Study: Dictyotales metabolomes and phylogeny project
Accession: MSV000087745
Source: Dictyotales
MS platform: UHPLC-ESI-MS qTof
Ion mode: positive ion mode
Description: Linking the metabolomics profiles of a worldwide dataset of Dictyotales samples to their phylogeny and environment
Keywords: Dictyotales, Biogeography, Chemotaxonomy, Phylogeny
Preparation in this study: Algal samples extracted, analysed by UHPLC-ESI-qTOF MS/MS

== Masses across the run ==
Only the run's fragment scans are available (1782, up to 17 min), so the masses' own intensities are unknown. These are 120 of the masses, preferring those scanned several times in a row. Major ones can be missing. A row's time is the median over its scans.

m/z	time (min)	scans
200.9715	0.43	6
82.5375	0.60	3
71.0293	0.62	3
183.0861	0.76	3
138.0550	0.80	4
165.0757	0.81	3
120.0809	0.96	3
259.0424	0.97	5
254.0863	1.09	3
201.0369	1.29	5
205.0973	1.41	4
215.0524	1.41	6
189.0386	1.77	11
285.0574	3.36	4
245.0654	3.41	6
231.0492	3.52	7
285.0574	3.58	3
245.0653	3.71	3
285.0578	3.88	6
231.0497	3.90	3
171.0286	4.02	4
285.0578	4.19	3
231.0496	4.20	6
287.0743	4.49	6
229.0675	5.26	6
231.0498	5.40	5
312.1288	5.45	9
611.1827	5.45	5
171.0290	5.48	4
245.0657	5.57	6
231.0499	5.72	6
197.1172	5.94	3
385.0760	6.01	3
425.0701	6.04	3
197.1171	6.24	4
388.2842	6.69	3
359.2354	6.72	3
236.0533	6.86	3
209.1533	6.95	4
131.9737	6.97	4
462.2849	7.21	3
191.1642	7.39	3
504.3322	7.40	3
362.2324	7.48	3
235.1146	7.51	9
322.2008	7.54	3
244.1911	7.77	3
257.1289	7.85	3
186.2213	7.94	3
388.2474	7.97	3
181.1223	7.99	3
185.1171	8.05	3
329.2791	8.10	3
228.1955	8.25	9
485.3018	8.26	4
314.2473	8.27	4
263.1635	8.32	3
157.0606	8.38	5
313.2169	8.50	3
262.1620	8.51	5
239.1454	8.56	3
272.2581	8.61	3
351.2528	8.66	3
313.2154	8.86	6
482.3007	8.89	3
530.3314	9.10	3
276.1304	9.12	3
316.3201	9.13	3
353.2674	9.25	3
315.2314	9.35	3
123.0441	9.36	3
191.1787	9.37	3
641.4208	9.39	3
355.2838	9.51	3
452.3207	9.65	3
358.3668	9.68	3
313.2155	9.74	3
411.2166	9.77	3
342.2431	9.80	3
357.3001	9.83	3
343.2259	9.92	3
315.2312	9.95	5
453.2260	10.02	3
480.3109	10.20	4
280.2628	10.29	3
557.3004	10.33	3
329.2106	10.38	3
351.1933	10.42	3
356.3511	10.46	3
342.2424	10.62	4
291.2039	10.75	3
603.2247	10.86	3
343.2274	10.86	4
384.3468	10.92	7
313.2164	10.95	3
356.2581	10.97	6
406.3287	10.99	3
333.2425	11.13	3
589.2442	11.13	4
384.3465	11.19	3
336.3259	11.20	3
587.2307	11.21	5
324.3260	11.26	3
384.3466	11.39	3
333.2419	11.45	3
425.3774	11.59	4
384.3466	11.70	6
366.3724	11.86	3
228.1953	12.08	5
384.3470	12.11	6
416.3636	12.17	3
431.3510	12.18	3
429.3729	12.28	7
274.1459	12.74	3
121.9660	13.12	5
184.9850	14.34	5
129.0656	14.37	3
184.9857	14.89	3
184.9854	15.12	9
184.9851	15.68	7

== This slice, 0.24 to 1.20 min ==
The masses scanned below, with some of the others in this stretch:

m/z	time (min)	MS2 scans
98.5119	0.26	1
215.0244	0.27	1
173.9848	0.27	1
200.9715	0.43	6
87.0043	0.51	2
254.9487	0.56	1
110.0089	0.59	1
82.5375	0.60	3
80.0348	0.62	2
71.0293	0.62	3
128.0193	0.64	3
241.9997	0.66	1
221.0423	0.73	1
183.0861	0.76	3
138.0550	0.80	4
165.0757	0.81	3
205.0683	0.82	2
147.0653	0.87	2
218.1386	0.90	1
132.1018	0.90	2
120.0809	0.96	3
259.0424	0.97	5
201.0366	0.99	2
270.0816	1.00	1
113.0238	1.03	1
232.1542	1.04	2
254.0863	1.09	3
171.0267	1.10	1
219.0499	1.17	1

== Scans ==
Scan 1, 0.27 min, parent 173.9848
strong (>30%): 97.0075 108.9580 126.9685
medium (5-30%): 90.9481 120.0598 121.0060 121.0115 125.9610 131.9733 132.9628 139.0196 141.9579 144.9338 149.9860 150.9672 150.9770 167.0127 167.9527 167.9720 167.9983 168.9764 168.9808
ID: Reads as inorganic or metal-containing ion.

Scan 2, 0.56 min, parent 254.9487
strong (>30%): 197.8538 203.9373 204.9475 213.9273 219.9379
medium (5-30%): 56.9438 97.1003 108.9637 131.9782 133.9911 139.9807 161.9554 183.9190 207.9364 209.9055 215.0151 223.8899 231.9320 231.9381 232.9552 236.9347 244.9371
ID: Reads as inorganic or metal-containing ion.

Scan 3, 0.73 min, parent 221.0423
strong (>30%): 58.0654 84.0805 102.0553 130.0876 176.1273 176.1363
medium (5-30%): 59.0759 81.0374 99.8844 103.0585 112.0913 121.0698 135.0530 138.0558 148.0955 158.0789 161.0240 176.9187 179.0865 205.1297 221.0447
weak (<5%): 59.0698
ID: Low-mass fragments fit 102.0553 C4H8NO2+, 58.0654 C3H8N+.

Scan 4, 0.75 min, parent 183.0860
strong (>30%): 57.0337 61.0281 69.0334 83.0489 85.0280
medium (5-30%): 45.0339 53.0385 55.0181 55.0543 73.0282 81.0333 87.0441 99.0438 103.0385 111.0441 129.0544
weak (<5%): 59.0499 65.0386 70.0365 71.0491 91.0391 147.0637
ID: [M+H]+ of C6H14O6. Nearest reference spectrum Mannitol, OCC(O)C(O)C(O)C(O)CO; the fit is partial, so an isomer is as likely. Class: Organic oxygen compounds > Organooxygen compounds.
Peak assignments: m/z 53.0385 C4H5+ | m/z 55.0181 C3H3O+ | m/z 55.0543 C4H7+ | m/z 57.0337 C3H5O+ | m/z 59.0499 C3H7O+ (C3H8O5 lost) | m/z 61.0281 C2H5O2+ (C4H10O4 lost) | m/z 65.0386 C5H5+ | m/z 69.0334 C4H5O+ | m/z 71.0491 C4H7O+ | m/z 73.0282 C3H5O2+ | m/z 81.0333 C5H5O+ | m/z 83.0489 C5H7O+ | m/z 85.0280 C4H5O2+ | m/z 87.0441 C4H7O2+ | m/z 91.0391 C3H7O3+ (C3H8O3 lost) | m/z 99.0438 C5H7O2+ | m/z 103.0385 C4H7O3+ | m/z 111.0441 C6H7O2+ | m/z 129.0544 C6H9O3+ (3 H2O lost)

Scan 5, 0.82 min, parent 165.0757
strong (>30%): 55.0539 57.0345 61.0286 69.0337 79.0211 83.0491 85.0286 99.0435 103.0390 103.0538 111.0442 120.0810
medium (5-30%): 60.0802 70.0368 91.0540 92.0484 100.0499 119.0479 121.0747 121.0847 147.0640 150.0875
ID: Elutes with scan 4, and together they fit one molecule, C6H14O6, as [M+H]+ there and [M+H-H2O]+ here. Without that clue: Neutral losses: 3 H2O to 111.0442. Low-mass fragments fit 103.0390 C4H7O3+, 100.0499 C3H6N3O+, 61.0286 C2H5O2+, 60.0802 C3H10N+, 55.0539 C4H7+.

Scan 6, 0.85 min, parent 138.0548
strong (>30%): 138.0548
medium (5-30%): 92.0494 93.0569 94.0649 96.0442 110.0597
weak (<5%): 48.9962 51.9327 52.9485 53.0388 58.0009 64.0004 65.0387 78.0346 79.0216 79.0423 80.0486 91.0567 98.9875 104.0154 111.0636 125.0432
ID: The ion is C7H8NO2+. Likely class: Pyridines and derivatives.
Peak assignments: m/z 53.0388 C4H5+ (C3H3NO2 lost) | m/z 65.0387 C5H5+ (C2H3NO2 lost) | m/z 78.0346 C5H4N+ (C2H4O2 lost) | m/z 79.0423 C5H5N+• | m/z 92.0494 C6H6N+ (CH2O2 lost) | m/z 93.0569 C6H7N+• | m/z 94.0649 C6H8N+ (CO2 lost) | m/z 96.0442 C5H6NO+ (C2H2O lost) | m/z 110.0597 C6H8NO+ (CO lost) | m/z 138.0548 precursor

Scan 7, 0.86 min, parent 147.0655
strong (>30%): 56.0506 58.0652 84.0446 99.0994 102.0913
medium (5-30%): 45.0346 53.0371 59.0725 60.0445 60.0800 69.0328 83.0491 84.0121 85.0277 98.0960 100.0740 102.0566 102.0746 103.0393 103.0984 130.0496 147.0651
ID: Ion C6H11O4+, likely [M+H]+ of C6H10O4; structure open. Some main peaks are unassigned, so the spectrum may be mixed.

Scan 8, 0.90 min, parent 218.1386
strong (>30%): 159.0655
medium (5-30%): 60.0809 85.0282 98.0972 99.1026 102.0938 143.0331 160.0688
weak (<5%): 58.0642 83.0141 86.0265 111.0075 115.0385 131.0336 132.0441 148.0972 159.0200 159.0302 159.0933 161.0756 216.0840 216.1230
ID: The ion is C10H20NO4+.
Peak assignments: m/z 60.0809 C3H10N+ (C7H10O4 lost) | m/z 85.0282 C4H5O2+ (C6H15NO2 lost) | m/z 98.0972 C6H12N+ (C4H8O4 lost) | m/z 111.0075 C5H3O3+ | m/z 131.0336 C5H7O4+ (C5H13N lost) | m/z 159.0655 C7H11O4+ (C3H9N lost)

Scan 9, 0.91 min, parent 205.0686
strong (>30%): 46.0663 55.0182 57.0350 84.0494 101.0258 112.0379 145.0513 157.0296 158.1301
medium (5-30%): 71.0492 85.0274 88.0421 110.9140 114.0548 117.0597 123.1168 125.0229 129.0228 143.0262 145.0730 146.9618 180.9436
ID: Elutes with scan 4, and the two masses fit one molecule, C6H14O6, as [M+H]+ there and [M+Na]+ here. From this scan alone: Low-mass fragments fit 114.0548 C5H8NO2+, 55.0182 C3H3O+.

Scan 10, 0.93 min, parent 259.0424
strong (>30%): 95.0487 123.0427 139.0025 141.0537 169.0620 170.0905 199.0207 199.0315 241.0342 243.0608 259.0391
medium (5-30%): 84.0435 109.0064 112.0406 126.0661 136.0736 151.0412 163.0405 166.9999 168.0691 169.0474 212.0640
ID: Neutral losses: C2H4O2 to 199.0207. Low-mass fragments fit 84.0435 C4H6NO+.

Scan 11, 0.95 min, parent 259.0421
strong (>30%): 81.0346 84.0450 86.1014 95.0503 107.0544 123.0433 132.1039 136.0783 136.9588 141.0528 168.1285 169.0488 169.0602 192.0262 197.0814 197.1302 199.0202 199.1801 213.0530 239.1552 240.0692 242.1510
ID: No confident match or formula.

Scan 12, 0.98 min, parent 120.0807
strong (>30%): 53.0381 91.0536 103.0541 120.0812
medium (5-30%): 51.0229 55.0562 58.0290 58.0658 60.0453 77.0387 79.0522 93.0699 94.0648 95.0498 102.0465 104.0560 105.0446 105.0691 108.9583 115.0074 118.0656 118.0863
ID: The ion is C8H10N+. A better scan would help confirm this.
Peak assignments: m/z 51.0229 C4H3+ (C4H7N lost) | m/z 53.0381 C4H5+ (C4H5N lost) | m/z 77.0387 C6H5+ (C2H5N lost) | m/z 91.0536 C7H7+ (CH3N lost) | m/z 93.0699 C7H9+ (HCN lost) | m/z 94.0648 C6H8N+ (C2H2 lost) | m/z 103.0541 C8H7+ (NH3 lost) | m/z 120.0812 precursor

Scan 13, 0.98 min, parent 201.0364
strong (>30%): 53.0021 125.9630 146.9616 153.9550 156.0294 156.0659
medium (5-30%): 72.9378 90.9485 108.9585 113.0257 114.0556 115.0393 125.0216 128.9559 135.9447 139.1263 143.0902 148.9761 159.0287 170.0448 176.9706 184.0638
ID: Reads as inorganic or metal-containing ion. A better scan would help confirm this.

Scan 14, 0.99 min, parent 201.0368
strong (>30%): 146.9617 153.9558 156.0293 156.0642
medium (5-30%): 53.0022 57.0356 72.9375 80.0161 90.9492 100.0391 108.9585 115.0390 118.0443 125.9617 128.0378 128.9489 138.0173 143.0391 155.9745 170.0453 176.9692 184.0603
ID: Reads as inorganic or metal-containing ion. A better scan would help confirm this.

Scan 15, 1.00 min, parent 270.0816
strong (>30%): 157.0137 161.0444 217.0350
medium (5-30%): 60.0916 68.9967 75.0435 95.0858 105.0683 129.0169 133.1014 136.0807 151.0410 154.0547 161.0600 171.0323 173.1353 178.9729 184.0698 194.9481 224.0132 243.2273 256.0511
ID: Low-mass fragments fit 133.1014 C10H13+, 95.0858 C7H11+, 75.0435 C3H7O2+.

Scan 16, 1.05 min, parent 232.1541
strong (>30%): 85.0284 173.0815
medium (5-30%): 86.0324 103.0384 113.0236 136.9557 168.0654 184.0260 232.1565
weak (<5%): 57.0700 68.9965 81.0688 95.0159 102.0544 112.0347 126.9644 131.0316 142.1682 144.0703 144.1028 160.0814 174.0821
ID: CAR 4:0, C11H21NO4, [M+H]+; acylcarnitine by its class-specific fragments.
Peak assignments: m/z 85.0284 C4H5O2+ (C7H17NO2 lost) | m/z 103.0384 C4H7O3+ (C7H15NO lost) | m/z 113.0236 C5H5O3+ | m/z 144.1028 C7H14NO2+ (C4H8O2 lost) | m/z 173.0815 C8H13O4+ (C3H9N lost) | m/z 232.1565 precursor

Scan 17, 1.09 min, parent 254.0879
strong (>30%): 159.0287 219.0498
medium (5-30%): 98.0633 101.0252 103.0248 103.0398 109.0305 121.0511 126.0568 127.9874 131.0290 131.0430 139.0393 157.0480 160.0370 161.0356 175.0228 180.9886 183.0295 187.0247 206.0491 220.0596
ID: Ion formula probably C8H16NO8+. A better scan would help confirm this.
Peak assignments: m/z 103.0398 C4H7O3+ (C4H9NO5 lost) | m/z 139.0393 C7H7O3+ | m/z 159.0287 C6H7O5+ | m/z 175.0228 C6H7O6+ | m/z 183.0295 C8H7O5+ | m/z 187.0247 C7H7O6+ | m/z 219.0498 C8H11O7+ (H2O + NH3 lost)

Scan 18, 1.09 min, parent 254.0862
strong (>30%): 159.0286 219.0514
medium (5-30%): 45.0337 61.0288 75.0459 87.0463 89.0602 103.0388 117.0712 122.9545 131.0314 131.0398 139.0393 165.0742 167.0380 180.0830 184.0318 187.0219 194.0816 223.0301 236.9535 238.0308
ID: Ion formula probably C8H16NO8+.
Peak assignments: m/z 45.0337 C2H5O+ | m/z 61.0288 C2H5O2+ (C6H11NO6 lost) | m/z 89.0602 C4H9O2+ (C4H7NO6 lost) | m/z 103.0388 C4H7O3+ (C4H9NO5 lost) | m/z 139.0393 C7H7O3+ | m/z 159.0286 C6H7O5+

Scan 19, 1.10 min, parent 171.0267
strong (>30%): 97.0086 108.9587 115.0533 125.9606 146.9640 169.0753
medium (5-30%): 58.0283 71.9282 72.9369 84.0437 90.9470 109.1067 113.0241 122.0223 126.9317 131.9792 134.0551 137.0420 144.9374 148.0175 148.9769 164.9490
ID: Not annotated.

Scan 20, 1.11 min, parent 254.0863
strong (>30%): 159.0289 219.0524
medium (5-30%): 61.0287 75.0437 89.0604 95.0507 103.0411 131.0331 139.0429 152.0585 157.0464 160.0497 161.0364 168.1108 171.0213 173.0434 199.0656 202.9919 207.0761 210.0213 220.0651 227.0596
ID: Ion formula probably C8H16NO8+.

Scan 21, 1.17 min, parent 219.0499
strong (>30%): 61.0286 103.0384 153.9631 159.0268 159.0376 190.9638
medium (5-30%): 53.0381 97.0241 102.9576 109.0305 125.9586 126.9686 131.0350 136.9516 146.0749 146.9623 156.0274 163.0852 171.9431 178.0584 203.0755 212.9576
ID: Ion formula probably C8H11O7+. A better scan would help confirm this. Some main peaks are unassigned, so the spectrum may be mixed.

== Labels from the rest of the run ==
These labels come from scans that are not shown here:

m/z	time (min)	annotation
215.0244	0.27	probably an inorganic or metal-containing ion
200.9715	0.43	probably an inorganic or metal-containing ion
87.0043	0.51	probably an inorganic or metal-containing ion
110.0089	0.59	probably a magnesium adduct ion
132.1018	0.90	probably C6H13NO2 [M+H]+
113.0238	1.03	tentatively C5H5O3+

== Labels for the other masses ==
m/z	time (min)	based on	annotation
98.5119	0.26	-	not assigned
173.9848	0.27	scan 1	probably an inorganic or metal-containing ion
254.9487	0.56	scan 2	probably an inorganic or metal-containing ion
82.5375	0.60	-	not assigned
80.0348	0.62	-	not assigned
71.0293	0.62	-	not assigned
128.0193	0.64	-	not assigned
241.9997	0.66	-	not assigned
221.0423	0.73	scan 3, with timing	probably [M+K]+ of the molecule that gives 183.0861 (tentatively Mannitol or an isomer)
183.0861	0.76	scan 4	tentatively Mannitol or an isomer, C6H14O6 [M+H]+
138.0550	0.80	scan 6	C7H8NO2+
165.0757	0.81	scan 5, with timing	probably [M+H-H2O]+ of the molecule that gives 183.0861 (tentatively Mannitol or an isomer)
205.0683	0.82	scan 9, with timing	probably [M+Na]+ of the molecule that gives 183.0861 (tentatively Mannitol or an isomer)
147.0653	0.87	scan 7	probably C6H10O4 [M+H]+ (the spectrum may be mixed)
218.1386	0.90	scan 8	C10H20NO4+
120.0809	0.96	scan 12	probably C8H10N+
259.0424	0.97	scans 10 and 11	not assigned
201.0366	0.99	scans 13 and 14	probably an inorganic or metal-containing ion
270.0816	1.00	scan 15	not assigned
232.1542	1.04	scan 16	CAR 4:0, C11H21NO4 [M+H]+
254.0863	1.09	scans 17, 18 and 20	tentatively C8H16NO8+
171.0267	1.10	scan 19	not assigned
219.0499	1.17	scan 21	tentatively C8H11O7+ (the spectrum may be mixed)

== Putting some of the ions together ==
- At 0.76 min, 4 masses probably come from one molecule, tentatively Mannitol or an isomer (C6H14O6): 183.0861 [M+H]+, 205.0683 [M+Na]+, 221.0423 [M+K]+ and 165.0757 [M+H-H2O]+.